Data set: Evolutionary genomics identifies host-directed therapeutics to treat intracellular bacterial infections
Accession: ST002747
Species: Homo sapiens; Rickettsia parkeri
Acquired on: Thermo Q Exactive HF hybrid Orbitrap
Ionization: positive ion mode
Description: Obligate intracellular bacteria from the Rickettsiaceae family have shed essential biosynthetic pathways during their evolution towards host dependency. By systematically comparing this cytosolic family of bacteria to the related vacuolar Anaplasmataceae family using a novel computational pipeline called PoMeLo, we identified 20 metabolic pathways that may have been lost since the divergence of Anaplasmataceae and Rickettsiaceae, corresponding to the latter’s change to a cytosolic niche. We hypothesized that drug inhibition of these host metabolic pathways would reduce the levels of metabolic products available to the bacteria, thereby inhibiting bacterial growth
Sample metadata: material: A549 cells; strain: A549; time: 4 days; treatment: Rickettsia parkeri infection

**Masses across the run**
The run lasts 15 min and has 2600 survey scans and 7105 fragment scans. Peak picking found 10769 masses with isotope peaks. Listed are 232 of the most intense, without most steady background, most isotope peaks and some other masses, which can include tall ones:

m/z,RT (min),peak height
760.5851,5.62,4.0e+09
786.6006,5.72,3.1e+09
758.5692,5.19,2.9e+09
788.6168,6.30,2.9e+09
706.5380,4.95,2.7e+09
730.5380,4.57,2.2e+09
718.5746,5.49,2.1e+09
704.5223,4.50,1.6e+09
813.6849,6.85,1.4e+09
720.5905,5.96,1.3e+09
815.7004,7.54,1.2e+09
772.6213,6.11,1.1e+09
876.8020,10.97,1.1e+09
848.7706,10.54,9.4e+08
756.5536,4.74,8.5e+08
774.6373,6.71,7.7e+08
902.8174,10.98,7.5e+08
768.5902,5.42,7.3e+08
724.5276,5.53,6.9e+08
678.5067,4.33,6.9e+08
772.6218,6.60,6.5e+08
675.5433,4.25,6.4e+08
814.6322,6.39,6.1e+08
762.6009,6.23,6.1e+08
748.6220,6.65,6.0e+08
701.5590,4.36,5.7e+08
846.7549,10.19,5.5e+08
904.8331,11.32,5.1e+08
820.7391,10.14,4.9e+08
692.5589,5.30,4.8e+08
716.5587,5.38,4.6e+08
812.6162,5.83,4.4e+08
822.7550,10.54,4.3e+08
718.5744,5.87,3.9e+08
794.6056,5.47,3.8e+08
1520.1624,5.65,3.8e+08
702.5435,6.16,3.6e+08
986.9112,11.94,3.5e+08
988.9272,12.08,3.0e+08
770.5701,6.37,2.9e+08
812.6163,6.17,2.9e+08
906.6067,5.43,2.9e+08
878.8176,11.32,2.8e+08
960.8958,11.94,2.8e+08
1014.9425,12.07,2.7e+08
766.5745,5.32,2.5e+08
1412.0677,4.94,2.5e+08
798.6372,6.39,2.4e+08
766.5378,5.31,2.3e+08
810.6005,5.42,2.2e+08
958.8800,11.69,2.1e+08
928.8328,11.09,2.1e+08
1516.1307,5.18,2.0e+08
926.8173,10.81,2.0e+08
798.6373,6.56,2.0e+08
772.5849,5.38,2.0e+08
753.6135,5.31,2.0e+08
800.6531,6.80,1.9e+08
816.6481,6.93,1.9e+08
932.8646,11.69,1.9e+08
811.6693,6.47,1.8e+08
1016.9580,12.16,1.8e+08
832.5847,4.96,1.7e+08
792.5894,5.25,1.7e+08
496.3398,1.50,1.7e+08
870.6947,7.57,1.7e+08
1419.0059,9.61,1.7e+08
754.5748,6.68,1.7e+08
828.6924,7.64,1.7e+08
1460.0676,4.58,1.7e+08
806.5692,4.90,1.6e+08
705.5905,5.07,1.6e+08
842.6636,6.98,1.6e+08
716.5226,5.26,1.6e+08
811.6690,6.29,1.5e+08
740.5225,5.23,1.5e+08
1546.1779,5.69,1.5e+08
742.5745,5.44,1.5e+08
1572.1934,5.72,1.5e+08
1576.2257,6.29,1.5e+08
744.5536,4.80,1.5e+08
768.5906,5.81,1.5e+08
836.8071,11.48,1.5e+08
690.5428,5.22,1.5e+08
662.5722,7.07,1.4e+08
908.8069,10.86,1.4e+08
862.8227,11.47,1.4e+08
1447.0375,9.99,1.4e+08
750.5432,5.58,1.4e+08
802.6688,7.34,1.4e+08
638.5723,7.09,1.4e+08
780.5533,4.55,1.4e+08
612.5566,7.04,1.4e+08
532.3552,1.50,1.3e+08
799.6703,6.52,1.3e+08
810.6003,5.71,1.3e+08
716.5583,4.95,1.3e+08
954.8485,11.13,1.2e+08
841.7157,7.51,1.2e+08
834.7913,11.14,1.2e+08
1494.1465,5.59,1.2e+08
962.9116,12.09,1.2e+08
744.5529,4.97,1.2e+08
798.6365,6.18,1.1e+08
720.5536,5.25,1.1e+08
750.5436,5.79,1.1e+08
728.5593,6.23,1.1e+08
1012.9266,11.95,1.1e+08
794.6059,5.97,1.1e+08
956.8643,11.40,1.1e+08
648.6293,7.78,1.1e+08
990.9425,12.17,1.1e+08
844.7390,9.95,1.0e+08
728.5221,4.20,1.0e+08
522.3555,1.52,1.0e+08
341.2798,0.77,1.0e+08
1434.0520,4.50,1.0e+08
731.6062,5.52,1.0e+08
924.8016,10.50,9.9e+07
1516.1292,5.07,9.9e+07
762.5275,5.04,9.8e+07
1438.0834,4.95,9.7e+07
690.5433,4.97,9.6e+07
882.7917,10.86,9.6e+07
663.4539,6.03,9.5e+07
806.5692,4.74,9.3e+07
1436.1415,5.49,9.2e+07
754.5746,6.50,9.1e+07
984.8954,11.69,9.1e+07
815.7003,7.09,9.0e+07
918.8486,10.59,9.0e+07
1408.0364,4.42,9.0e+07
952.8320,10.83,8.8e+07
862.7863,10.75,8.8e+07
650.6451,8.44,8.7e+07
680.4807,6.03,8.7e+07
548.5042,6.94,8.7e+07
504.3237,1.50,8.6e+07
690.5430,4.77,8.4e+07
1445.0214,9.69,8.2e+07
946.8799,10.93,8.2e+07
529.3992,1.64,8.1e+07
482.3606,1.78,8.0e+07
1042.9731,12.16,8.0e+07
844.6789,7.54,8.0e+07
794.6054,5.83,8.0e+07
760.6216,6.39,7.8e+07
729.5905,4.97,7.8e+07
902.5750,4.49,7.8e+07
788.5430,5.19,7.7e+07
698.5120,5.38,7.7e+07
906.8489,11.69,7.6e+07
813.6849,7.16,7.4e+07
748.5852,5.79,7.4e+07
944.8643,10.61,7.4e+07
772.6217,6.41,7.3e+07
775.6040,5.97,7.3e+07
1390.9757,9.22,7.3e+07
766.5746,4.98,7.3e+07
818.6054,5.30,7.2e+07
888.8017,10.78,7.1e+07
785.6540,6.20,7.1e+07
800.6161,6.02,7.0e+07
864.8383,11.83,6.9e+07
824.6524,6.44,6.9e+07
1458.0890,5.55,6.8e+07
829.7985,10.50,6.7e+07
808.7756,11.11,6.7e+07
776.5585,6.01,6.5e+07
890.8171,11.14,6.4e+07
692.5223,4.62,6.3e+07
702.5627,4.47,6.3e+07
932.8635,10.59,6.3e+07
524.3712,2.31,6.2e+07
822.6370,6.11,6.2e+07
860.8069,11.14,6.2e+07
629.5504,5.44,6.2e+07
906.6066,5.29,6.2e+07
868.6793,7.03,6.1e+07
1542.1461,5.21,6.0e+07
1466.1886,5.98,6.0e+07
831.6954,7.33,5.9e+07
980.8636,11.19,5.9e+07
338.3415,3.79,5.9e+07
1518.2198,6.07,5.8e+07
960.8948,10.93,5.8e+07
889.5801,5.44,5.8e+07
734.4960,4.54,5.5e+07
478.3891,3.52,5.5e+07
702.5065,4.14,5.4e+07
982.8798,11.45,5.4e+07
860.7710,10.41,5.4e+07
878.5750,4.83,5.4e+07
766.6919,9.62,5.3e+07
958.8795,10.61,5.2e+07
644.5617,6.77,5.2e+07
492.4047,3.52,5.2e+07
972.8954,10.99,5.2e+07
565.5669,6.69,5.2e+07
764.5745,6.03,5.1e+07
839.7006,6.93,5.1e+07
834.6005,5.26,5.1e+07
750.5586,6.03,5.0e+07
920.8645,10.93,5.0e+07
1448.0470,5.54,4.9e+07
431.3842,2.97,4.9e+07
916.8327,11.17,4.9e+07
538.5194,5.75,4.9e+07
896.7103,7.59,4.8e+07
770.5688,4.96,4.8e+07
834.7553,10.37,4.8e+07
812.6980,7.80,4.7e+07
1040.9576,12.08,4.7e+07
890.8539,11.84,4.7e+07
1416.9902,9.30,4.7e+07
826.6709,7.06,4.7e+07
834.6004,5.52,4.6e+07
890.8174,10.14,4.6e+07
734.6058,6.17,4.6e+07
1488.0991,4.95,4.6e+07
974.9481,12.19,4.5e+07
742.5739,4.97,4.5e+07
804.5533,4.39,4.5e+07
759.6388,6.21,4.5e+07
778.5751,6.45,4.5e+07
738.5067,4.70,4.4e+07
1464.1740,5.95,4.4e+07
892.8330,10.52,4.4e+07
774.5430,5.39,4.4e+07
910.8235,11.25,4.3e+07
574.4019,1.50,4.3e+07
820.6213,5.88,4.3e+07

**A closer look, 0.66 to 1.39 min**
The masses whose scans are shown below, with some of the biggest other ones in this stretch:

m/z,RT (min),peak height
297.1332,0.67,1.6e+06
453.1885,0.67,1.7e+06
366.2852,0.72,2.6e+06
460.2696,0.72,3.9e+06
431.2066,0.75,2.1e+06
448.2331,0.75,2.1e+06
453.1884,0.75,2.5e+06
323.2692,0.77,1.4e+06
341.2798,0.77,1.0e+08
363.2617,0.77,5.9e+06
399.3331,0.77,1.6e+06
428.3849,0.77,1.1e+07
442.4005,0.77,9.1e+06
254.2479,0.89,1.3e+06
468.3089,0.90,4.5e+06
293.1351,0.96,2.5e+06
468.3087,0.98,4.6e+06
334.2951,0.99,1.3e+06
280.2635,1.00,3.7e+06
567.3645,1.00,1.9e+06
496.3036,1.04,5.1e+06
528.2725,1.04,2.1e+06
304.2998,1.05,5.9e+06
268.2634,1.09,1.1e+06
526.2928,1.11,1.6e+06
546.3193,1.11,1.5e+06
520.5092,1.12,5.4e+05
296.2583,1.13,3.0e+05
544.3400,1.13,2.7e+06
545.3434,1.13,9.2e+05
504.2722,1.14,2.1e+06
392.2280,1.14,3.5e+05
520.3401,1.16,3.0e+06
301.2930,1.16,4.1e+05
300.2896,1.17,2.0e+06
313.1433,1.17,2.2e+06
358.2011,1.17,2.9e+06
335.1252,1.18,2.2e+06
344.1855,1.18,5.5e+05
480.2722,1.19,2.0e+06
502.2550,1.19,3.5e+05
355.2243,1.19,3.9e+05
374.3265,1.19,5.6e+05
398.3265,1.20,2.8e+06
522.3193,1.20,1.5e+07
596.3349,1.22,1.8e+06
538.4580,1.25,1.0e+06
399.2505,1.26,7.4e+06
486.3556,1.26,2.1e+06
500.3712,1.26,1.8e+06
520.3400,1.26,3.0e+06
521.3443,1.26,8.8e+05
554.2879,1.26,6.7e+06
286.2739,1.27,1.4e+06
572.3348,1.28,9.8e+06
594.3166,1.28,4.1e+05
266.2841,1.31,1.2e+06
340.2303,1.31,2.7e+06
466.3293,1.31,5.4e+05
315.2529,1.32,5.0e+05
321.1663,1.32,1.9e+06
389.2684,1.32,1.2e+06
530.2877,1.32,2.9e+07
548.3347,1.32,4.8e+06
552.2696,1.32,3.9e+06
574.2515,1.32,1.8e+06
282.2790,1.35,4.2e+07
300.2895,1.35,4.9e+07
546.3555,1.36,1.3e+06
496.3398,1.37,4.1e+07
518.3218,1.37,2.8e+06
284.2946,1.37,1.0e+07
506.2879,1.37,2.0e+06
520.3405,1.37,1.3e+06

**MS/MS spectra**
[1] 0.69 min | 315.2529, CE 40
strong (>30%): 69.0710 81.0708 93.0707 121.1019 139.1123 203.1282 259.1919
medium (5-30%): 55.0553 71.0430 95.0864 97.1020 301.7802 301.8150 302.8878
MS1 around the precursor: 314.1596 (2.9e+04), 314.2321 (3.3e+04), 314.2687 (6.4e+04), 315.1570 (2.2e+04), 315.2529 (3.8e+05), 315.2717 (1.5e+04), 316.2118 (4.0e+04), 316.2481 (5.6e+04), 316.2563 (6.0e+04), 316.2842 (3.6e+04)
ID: Tentatively Dibutyl sebacate, CCCCOC(=O)CCCCCCCCC(=O)OCCCC (C18H34O4, [M+H]+). Likely class: Fatty Acyls.
Peak formulas, by exact mass: 55.0553 C4H7+; 69.0710 C5H9+; 81.0708 C6H9+; 93.0707 C7H9+; 95.0864 C7H11+; 97.1020 C7H13+; 121.1019 C9H13+; 139.1123 C9H15O+ (C9H20O3 lost); 203.1282 C10H19O4+ (C8H16 lost); 259.1919 C14H27O4+ (C4H8 lost)
Chance of each structure for C18H34O4 [M+H]+: Dibutyl sebacate, CCCCOC(=O)CCCCCCCCC(=O)OCCCC: 68%; 1-O-butyl 10-O-(2-methylpropyl) decanedioate, CCCCOC(=O)CCCCCCCCC(=O)OCC(C)C: 4%; other: 28%

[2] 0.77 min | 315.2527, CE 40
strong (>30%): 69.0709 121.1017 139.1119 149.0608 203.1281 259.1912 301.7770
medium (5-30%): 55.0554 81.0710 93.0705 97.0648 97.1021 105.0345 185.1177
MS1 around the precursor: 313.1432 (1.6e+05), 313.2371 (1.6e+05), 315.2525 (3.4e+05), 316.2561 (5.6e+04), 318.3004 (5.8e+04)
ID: [M+H]+ of C18H34O4, probably Dibutyl sebacate, CCCCOC(=O)CCCCCCCCC(=O)OCCCC. Likely class: Fatty Acyls.
Peak formulas, by exact mass: 55.0554 C4H7+; 69.0709 C5H9+; 81.0710 C6H9+; 93.0705 C7H9+; 97.0648 C6H9O+; 97.1021 C7H13+; 105.0345 C7H5O+; 121.1017 C9H13+; 139.1119 C9H15O+ (C9H20O3 lost); 185.1177 C10H17O3+ (C8H18O lost); 203.1281 C10H19O4+ (C8H16 lost); 259.1912 C14H27O4+ (*OC(=O)CCCCCCCCC(=O)OCCCC)
Chance of each structure for C18H34O4 [M+H]+: Dibutyl sebacate, CCCCOC(=O)CCCCCCCCC(=O)OCCCC: 86%; other: 14%

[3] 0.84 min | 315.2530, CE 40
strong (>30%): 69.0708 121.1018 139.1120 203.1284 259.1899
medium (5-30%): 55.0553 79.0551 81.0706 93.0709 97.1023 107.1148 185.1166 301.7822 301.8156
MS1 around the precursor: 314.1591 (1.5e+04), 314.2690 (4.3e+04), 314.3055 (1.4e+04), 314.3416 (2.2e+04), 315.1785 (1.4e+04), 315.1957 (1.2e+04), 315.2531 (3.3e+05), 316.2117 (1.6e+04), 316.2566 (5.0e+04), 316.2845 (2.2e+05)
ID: [M+H]+ of C18H34O4, probably Dibutyl sebacate, CCCCOC(=O)CCCCCCCCC(=O)OCCCC.
Peak formulas, by exact mass: 55.0553 C4H7+; 69.0708 C5H9+; 79.0551 C6H7+; 81.0706 C6H9+; 93.0709 C7H9+; 97.1023 C7H13+; 121.1018 C9H13+; 139.1120 C9H15O+ (C9H20O3 lost); 203.1284 C10H19O4+ (C8H16 lost)
Chance of each structure for C18H34O4 [M+H]+: Dibutyl sebacate, CCCCOC(=O)CCCCCCCCC(=O)OCCCC: 87%; other: 13%

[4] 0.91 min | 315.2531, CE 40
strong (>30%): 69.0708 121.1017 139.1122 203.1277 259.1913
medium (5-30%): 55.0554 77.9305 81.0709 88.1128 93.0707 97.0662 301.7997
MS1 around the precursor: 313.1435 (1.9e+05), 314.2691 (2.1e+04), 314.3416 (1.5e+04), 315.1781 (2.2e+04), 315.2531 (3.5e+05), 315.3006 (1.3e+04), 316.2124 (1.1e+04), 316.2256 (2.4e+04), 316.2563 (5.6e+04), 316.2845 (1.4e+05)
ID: Tentatively Dibutyl sebacate, CCCCOC(=O)CCCCCCCCC(=O)OCCCC (C18H34O4, [M+H]+). Likely class: Fatty Acyls.
Peak formulas, by exact mass: 55.0554 C4H7+; 69.0708 C5H9+; 81.0709 C6H9+; 93.0707 C7H9+; 97.0662 C6H9O+; 121.1017 C9H13+; 139.1122 C9H15O+ (C9H20O3 lost); 259.1913 C14H27O4+ (C4H8 lost)
Chance of each structure for C18H34O4 [M+H]+: Dibutyl sebacate, CCCCOC(=O)CCCCCCCCC(=O)OCCCC: 69%; 1-O-butyl 10-O-(2-methylpropyl) decanedioate, CCCCOC(=O)CCCCCCCCC(=O)OCC(C)C: 4%; other: 27%

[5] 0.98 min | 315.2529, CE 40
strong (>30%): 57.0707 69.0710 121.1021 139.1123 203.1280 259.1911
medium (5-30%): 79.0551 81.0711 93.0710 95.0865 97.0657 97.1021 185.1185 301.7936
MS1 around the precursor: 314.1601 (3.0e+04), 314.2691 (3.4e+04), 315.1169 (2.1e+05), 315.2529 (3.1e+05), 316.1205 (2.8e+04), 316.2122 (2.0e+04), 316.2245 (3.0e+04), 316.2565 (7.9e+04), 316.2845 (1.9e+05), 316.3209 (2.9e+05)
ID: Ion C18H35O4+, likely [M+H]+ of C18H34O4; structure open.
Peak formulas, by exact mass: 57.0707 C4H9+; 69.0710 C5H9+; 79.0551 C6H7+; 81.0711 C6H9+; 93.0710 C7H9+; 95.0865 C7H11+; 97.0657 C6H9O+; 97.1021 C7H13+; 121.1021 C9H13+; 139.1123 C9H15O+ (C9H20O3 lost); 185.1185 C10H17O3+ (C8H18O lost); 259.1911 C14H27O4+ (C4H8 lost)
Chance of each structure for C18H34O4 [M+H]+: 10-(2-ethylhexoxy)-10-oxodecanoic acid, CCCCC(CC)COC(=O)CCCCCCCCC(=O)O: 13%; Dibutyl sebacate, CCCCOC(=O)CCCCCCCCC(=O)OCCCC: 10%; 10-octoxy-10-oxodecanoic acid, CCCCCCCCOC(=O)CCCCCCCCC(=O)O: 5%; other: 72%

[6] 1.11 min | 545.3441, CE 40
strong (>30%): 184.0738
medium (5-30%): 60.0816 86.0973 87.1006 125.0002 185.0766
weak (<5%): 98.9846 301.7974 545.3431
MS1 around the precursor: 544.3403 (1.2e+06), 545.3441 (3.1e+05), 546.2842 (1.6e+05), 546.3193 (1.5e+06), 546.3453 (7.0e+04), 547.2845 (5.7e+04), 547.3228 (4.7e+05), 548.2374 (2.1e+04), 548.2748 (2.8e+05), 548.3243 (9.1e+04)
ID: A weak lead: LPC 20:4, C28H50NO7P, [M+H]+. What was isolated is the M+1 isotope of that ion.

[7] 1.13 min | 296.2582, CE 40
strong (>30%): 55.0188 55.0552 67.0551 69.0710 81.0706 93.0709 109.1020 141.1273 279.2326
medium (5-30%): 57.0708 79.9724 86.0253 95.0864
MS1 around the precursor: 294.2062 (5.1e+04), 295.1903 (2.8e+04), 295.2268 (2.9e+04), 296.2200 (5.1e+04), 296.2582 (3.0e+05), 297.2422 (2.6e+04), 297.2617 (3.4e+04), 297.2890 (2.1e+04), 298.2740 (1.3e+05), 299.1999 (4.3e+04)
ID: The ion is C18H34NO2+.
Peak formulas, by exact mass: 55.0188 C3H3O+; 55.0552 C4H7+; 57.0708 C4H9+; 67.0551 C5H7+; 69.0710 C5H9+; 81.0706 C6H9+; 93.0709 C7H9+; 95.0864 C7H11+; 109.1020 C8H13+ (C10H21NO2 lost); 141.1273 C9H17O+ (C9H17NO lost)

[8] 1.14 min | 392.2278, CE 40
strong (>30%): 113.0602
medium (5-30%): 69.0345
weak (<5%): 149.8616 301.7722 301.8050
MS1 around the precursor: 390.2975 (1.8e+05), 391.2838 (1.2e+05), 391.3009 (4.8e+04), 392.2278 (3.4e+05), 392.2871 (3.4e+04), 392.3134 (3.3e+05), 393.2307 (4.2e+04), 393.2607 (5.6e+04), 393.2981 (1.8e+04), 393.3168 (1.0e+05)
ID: Tentatively C=C(C)C(=O)OCCOCCOCCOCCOCCOC(=O)C(=C)C or a related isomer (C18H30O8, [M+NH4]+). The spectrum may be mixed.
Peak formulas, by exact mass: 69.0345 C4H5O+; 113.0602 C6H9O2+
Chance of each structure for C18H30O8 [M+NH4]+: C=C(C)C(=O)OCCOCCOCCOCCOCCOC(=O)C(=C)C: 37%; other: 63%

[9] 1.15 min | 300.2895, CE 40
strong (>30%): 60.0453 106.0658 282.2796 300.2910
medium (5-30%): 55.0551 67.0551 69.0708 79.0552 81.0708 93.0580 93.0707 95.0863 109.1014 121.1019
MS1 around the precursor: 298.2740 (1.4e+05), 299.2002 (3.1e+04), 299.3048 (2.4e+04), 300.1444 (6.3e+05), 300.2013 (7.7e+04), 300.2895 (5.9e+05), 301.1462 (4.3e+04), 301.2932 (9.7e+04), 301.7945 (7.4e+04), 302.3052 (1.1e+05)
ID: Ion C18H38NO2+, likely [M+H]+ of C18H37NO2; structure open. The spectrum may be mixed.

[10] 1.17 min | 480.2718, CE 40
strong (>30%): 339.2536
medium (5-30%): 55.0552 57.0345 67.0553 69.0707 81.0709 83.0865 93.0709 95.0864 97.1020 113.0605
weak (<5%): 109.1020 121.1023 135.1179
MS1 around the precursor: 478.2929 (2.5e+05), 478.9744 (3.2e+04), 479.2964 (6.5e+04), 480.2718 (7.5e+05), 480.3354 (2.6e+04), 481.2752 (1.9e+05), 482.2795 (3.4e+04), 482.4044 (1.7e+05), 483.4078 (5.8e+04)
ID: The ion is C22H43NO8P+.

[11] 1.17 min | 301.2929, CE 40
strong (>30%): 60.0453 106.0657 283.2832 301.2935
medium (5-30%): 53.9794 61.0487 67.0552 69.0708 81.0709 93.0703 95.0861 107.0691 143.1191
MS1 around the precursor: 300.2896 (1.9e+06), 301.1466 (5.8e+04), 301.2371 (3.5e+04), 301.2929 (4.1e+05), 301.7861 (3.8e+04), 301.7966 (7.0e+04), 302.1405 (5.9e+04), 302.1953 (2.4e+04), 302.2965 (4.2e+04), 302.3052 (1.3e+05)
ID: Ion C18H38NO2+, likely [M+H]+ of C18H37NO2; structure open. What was isolated is the M+1 isotope of that ion.

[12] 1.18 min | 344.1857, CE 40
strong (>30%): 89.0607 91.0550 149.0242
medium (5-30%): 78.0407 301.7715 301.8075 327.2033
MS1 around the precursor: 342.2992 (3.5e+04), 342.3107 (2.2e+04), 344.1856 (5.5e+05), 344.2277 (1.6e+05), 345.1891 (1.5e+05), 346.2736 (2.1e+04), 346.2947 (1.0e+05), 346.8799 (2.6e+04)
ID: The ion is C20H26NO4+. Likely class: Benzene and substituted derivatives.
Peak formulas, by exact mass: 91.0550 C7H7+; 149.0242 C8H5O3+ (C12H21NO lost)

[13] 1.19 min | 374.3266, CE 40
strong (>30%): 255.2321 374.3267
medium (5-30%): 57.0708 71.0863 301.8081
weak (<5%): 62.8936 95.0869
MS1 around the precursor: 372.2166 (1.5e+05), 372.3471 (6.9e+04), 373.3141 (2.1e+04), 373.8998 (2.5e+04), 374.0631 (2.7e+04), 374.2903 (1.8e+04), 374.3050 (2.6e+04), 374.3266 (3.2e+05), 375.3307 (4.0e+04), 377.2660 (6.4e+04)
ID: Best ion formula, uncertain: C21H44NO4+. This ion alone may not settle the call.

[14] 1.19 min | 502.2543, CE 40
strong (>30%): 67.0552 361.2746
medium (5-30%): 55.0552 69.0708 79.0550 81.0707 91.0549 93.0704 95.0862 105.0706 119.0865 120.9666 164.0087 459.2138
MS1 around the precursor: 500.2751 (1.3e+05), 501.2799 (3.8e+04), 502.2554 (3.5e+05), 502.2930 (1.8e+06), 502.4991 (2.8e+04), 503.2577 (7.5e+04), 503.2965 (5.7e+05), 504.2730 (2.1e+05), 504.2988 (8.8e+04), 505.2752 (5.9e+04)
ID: Lipid PE 17:1 (C22H42NO8P, [M+Na]+); chains and positions are not fixed. This ion alone may not settle the call.
Peak formulas, by exact mass: 55.0552 C4H7+; 67.0552 C5H7+; 69.0708 C5H9+; 79.0550 C6H7+; 81.0707 C6H9+; 91.0549 C7H7+; 93.0704 C7H9+; 95.0862 C7H11+; 105.0706 C8H9+; 119.0865 C9H11+; 164.0087 C2H8NNaO4P+; 361.2746 C21H38NaO3+ (CH4NO5P lost); 459.2138 C20H37NaO8P+ (C2H5N lost)

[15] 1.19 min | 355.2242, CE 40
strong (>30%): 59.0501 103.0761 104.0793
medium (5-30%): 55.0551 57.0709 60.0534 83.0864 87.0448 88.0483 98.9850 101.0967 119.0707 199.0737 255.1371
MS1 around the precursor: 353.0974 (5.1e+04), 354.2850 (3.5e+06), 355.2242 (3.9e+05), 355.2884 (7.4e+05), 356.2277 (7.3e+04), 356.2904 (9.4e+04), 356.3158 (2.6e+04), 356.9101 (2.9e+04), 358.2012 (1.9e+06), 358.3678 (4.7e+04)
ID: Ion C16H36O6P+, likely [M+H]+ of C16H35O6P; structure open.
Peak formulas, by exact mass: 55.0551 C4H7+; 57.0709 C4H9+; 59.0501 C3H7O+; 83.0864 C6H11+; 87.0448 C4H7O2+; 98.9850 H4O4P+; 101.0967 C6H13O+; 103.0761 C5H11O2+; 119.0707 C5H11O3+; 199.0737 C6H16O5P+ (C10H20O lost); 255.1371 C10H24O5P+ (C6H12O lost)
Chance of each structure for C16H35O6P [M+H]+: CCCCOCCOP(=O)(OCCCC)OCCOCCCC (in silico): 17%; bis(2-hexoxyethyl) hydrogen phosphate, CCCCCCOCCOP(=O)(O)OCCOCCCCCC: 4%; other: 79%

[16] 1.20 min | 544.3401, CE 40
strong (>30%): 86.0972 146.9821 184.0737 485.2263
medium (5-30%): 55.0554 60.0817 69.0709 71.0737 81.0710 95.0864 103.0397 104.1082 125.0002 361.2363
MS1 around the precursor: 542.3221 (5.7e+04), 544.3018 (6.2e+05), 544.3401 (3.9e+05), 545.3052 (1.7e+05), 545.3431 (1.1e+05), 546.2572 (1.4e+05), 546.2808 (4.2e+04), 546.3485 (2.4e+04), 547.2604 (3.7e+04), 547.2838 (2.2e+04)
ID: Best ion formula, uncertain: C26H52NNaO7P+. The spectrum may be mixed.
Peak formulas, by exact mass: 55.0554 C4H7+; 60.0817 C3H10N+; 69.0709 C5H9+; 81.0710 C6H9+; 86.0972 C5H12N+; 95.0864 C7H11+; 103.0397 C4H7O3+; 104.1082 C5H14NO+; 146.9821 C2H5NaO4P+

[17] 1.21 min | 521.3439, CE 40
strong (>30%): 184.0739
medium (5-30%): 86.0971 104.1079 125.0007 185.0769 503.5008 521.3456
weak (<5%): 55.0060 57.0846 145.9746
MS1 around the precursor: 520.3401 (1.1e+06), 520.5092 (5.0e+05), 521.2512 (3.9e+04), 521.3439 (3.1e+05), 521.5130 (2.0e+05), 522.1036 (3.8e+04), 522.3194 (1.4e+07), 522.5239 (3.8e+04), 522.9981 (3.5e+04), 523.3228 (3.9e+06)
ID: Probably LPC 18:2, C26H51NO7P, as [M]+. What was isolated is the M+1 isotope of that ion.

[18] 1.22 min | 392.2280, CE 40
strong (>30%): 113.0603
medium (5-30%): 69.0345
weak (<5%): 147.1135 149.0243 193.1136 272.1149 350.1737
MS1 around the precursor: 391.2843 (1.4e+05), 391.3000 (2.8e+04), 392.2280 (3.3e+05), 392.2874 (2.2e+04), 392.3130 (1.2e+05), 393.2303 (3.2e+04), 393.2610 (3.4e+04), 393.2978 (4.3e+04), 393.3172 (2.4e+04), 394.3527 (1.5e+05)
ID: Tentatively C=C(C)C(=O)OCCOCCOCCOCCOCCOC(=O)C(=C)C or a related isomer (C18H30O8, [M+NH4]+).
Peak formulas, by exact mass: 69.0345 C4H5O+; 113.0603 C6H9O2+; 149.0243 C8H5O3+
Chance of each structure for C18H30O8 [M+NH4]+: C=C(C)C(=O)OCCOCCOCCOCCOCCOC(=O)C(=C)C: 37%; other: 63%

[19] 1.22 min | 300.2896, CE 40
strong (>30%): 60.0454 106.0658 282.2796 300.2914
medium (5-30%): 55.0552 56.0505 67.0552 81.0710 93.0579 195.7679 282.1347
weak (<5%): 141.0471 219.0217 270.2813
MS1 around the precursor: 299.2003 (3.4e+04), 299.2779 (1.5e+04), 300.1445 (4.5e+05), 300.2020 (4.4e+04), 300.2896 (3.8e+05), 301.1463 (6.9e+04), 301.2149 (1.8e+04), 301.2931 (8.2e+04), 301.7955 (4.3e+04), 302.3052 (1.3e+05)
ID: Ion C18H38NO2+, likely [M+H]+ of C18H37NO2; structure open. The spectrum may be mixed.

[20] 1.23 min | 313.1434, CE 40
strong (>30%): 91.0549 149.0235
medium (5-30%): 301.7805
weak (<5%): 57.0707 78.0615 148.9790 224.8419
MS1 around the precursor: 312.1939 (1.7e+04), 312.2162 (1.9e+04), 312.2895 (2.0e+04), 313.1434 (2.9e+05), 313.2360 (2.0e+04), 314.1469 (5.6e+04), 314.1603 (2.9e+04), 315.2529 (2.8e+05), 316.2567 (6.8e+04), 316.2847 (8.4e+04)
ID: [M+H]+ of C19H20O4; probably Benzyl butyl phthalate, CCCCOC(=O)c1ccccc1C(=O)OCc1ccccc1 or a near isomer.
Peak formulas, by exact mass: 91.0549 C7H7+; 149.0235 C8H5O3+ (C11H16O lost)

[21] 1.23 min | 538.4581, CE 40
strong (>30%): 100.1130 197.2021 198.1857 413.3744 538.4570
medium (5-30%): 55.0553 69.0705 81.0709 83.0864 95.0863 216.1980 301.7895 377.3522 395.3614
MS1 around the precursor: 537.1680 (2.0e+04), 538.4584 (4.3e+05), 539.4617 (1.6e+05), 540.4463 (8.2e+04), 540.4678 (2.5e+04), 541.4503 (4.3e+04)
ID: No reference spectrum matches. Formula: undetermined. Small ions: 100.1130 C6H14N+, 95.0863 C7H11+, 83.0864 C6H11+, 81.0709 C6H9+, 69.0705 C5H9+.

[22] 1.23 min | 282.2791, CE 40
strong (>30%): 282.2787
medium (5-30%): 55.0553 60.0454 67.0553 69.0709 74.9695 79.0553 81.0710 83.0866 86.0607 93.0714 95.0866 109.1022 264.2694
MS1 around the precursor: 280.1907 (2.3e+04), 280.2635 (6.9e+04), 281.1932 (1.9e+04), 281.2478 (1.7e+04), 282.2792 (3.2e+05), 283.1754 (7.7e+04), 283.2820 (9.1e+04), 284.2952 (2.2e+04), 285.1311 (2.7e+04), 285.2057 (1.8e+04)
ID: Appears at about the same time as scan 19, and together they fit one molecule, C18H37NO2, as [M+H]+ there and [M+H-H2O]+ here. Without that clue: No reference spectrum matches. Formula: undetermined. Precursor loses H2O to 264.2694. Small ions: 109.1022 C8H13+, 95.0866 C7H11+, 86.0607 C4H8NO+, 83.0866 C6H11+.

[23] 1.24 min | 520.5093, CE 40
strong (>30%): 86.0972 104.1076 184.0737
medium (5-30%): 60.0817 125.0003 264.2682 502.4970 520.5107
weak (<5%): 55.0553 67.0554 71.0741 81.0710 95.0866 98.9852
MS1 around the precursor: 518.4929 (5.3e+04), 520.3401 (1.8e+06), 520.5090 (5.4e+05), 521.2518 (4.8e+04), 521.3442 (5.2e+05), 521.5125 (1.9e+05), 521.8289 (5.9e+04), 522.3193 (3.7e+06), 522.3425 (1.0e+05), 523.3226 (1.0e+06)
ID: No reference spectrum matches. Formula: undetermined. Small ions: 104.1076 C5H14NO+, 86.0972 C5H12N+, 60.0817 C3H10N+. The spectrum may be mixed.

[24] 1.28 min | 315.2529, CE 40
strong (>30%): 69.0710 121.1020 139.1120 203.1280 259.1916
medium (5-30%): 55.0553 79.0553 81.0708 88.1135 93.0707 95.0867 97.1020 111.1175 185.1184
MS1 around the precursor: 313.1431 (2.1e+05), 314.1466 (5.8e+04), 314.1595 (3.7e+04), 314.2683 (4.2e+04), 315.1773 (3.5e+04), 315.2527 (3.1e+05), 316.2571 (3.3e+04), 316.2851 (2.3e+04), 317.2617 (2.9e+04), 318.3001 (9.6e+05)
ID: Tentatively Dibutyl sebacate, CCCCOC(=O)CCCCCCCCC(=O)OCCCC (C18H34O4, [M+H]+). Likely class: Fatty Acyls.
Peak formulas, by exact mass: 55.0553 C4H7+; 69.0710 C5H9+; 79.0553 C6H7+; 81.0708 C6H9+; 93.0707 C7H9+; 95.0867 C7H11+; 97.1020 C7H13+; 111.1175 C8H15+; 121.1020 C9H13+; 139.1120 C9H15O+ (C9H20O3 lost); 185.1184 C10H17O3+ (C8H18O lost); 259.1916 C14H27O4+ (C4H8 lost)
Chance of each structure for C18H34O4 [M+H]+: Dibutyl sebacate, CCCCOC(=O)CCCCCCCCC(=O)OCCCC: 68%; 1-O-butyl 10-O-(2-methylpropyl) decanedioate, CCCCOC(=O)CCCCCCCCC(=O)OCC(C)C: 4%; other: 28%

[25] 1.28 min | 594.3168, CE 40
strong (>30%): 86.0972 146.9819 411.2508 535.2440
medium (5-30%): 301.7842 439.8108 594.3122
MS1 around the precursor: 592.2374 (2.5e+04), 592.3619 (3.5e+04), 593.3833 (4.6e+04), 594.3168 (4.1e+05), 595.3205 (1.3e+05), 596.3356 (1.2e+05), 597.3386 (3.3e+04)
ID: Best ion formula, uncertain: C29H50NNaO8P+.
Peak formulas, by exact mass: 86.0972 C5H12N+; 146.9819 C2H5NaO4P+

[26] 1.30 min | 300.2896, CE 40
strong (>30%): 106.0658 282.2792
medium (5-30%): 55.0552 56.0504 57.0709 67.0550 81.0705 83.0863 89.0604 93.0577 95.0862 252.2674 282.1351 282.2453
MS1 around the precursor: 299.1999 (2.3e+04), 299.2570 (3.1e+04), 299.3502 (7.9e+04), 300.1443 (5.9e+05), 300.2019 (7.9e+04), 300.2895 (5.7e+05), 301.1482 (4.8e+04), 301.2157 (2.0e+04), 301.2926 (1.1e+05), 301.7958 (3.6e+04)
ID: Ion C18H38NO2+, likely [M+H]+ of C18H37NO2; structure open. The spectrum may be mixed.

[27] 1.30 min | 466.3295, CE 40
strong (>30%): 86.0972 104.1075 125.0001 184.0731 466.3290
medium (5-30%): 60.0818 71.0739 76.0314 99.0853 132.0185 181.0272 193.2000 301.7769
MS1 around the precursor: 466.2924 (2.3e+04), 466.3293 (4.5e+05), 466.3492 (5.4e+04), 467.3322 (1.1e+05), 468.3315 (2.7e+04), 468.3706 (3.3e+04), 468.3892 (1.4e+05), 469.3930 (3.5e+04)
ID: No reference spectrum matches. Formula: undetermined. Small ions: 104.1075 C5H14NO+, 86.0972 C5H12N+.

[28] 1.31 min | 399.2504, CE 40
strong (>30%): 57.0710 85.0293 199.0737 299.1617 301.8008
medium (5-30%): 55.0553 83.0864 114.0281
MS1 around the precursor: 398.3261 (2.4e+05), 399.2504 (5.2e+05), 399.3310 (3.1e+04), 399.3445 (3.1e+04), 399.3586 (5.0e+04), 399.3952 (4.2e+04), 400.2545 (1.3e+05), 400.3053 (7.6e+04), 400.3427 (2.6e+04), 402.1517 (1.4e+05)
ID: [M+H]+ of C18H39O7P, probably Tri(butoxyethyl)phosphate, CCCCOCCOP(=O)(OCCOCCCC)OCCOCCCC. Likely class: Organic phosphoric acids and derivatives.
Peak formulas, by exact mass: 55.0553 C4H7+; 57.0710 C4H9+ (*CCCC); 83.0864 C6H11+; 85.0293 C4H5O2+; 199.0737 C6H16O5P+
Chance of each structure for C18H39O7P [M+H]+: Tri(butoxyethyl)phosphate, CCCCOCCOP(=O)(OCCOCCCC)OCCOCCCC: 90%; other: 10%

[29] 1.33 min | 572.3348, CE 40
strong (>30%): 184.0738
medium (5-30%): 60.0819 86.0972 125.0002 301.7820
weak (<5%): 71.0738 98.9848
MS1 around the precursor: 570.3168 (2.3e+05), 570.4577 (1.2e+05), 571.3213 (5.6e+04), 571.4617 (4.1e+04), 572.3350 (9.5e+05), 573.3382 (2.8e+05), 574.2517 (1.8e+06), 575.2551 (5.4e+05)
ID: Best ion formula, uncertain: C29H51NO8P+.
Peak formulas, by exact mass: 60.0819 C3H10N+; 86.0972 C5H12N+; 125.0002 C2H6O4P+; 184.0738 C5H15NO4P+

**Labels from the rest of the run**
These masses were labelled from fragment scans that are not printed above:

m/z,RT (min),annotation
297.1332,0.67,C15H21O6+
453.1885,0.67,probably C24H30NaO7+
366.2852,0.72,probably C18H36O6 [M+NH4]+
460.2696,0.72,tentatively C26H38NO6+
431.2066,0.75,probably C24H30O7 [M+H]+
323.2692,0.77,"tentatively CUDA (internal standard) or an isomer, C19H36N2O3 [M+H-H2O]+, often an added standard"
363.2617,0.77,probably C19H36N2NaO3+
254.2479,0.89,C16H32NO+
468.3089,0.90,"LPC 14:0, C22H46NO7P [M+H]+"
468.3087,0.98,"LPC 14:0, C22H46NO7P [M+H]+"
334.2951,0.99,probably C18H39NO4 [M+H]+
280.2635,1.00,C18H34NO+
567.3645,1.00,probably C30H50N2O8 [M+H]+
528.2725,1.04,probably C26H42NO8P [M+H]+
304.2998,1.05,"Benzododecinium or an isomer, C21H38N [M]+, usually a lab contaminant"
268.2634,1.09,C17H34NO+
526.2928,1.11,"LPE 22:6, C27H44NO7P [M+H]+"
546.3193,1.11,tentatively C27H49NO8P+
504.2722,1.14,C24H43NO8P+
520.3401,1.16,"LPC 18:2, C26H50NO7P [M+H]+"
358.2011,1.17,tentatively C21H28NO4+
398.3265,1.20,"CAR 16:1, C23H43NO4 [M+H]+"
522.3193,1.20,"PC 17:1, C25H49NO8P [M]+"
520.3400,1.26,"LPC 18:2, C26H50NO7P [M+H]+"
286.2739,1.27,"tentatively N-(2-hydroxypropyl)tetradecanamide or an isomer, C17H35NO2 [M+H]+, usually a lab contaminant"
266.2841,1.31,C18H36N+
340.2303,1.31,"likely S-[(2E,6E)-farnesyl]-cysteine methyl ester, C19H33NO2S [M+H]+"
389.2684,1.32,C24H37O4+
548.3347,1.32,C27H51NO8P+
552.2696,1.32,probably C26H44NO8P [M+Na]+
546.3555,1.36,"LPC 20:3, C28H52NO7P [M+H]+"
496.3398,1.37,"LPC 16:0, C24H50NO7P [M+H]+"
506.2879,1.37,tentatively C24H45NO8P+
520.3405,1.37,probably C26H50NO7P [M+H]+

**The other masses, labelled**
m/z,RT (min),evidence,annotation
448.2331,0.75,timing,probably [M+NH4]+ of the molecule that gives 431.2066 (C24H30O7)
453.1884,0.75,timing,probably [M+Na]+ of the molecule that gives 431.2066 (C24H30O7)
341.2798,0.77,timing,"probably [M+H]+ of the molecule that gives 323.2692 (tentatively CUDA (internal standard) or an isomer), often an added standard"
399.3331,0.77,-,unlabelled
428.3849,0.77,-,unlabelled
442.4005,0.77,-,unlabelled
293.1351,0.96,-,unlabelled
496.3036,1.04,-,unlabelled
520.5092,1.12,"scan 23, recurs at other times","unlabelled (perhaps background, or a peak's tail)"
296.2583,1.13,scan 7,C18H34NO2+
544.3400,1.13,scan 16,tentatively C26H52NNaO7P+ (the spectrum may be mixed)
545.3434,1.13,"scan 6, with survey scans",probably an isotope peak of 544.3400
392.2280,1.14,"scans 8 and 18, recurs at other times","tentatively C=C(C)C(=O)OCCOCCOCCOCCOCCOC(=O)C(=C)C or an isomer, C18H30O8 [M+NH4]+ (the spectrum may be mixed), usually a lab contaminant (perhaps background, or a peak's tail)"
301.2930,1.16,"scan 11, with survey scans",probably an isotope peak of 300.2896
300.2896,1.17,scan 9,probably C18H37NO2 [M+H]+ (the spectrum may be mixed)
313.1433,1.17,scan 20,"likely Benzyl butyl phthalate or an isomer, C19H20O4 [M+H]+, usually a lab contaminant"
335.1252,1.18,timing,"probably [M+Na]+ of the molecule that gives 313.1433 (likely Benzyl butyl phthalate or an isomer), usually a lab contaminant"
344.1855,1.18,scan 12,C20H26NO4+
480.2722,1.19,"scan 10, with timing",probably [M+H]+ of the molecule that gives 502.2550 (likely PE 17:1)
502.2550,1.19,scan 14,"likely PE 17:1, C22H42NO8P [M+Na]+"
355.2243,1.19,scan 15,probably C16H35O6P [M+H]+
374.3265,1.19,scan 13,tentatively C21H44NO4+
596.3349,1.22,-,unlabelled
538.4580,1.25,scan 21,unlabelled
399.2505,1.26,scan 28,"likely Tri(butoxyethyl)phosphate, C18H39O7P [M+H]+, usually a lab contaminant"
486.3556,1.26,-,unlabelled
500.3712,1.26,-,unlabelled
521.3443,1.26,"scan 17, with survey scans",probably an isotope peak of 520.3400
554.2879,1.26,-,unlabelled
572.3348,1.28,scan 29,tentatively C29H51NO8P+
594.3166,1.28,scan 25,tentatively C29H50NNaO8P+
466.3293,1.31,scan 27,unlabelled
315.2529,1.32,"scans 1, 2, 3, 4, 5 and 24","likely Dibutyl sebacate, C18H34O4 [M+H]+, usually a lab contaminant"
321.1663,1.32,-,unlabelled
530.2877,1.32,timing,probably [M+H]+ of the molecule that gives 552.2696 (C26H44NO8P)
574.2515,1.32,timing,probably [M+2Na-H]+ of the molecule that gives 552.2696 (C26H44NO8P)
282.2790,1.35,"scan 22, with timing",probably [M+H-H2O]+ of the molecule that gives 300.2895 (C18H37NO2)
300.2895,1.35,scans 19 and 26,probably C18H37NO2 [M+H]+ (the spectrum may be mixed)
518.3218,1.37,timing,probably [M+Na]+ of the molecule that gives 496.3398 (LPC 16:0)
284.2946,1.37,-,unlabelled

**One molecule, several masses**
- At 0.75 min, 3 masses probably come from one molecule, C24H30O7: 431.2066 [M+H]+, 453.1884 [M+Na]+ and 448.2331 [M+NH4]+.
- At 0.77 min, 2 masses probably come from one molecule, tentatively CUDA (internal standard) or an isomer (C19H36N2O3), often an added standard: 323.2692 [M+H-H2O]+ and 341.2798 [M+H]+.
- At 1.17 min, 2 masses probably come from one molecule, likely Benzyl butyl phthalate or an isomer (C19H20O4), usually a lab contaminant: 313.1433 [M+H]+ and 335.1252 [M+Na]+.
- At 1.19 min, 2 masses probably come from one molecule, likely PE 17:1 (C22H42NO8P): 502.2550 [M+Na]+ and 480.2722 [M+H]+.
- At 1.32 min, 3 masses probably come from one molecule, C26H44NO8P: 552.2696 [M+Na]+, 530.2877 [M+H]+ and 574.2515 [M+2Na-H]+.
- At 1.35 min, 2 masses probably come from one molecule, C18H37NO2: 300.2895 [M+H]+ and 282.2790 [M+H-H2O]+.
- At 1.37 min, 2 masses probably come from one molecule, LPC 16:0 (C24H50NO7P): 496.3398 [M+H]+ and 518.3218 [M+Na]+.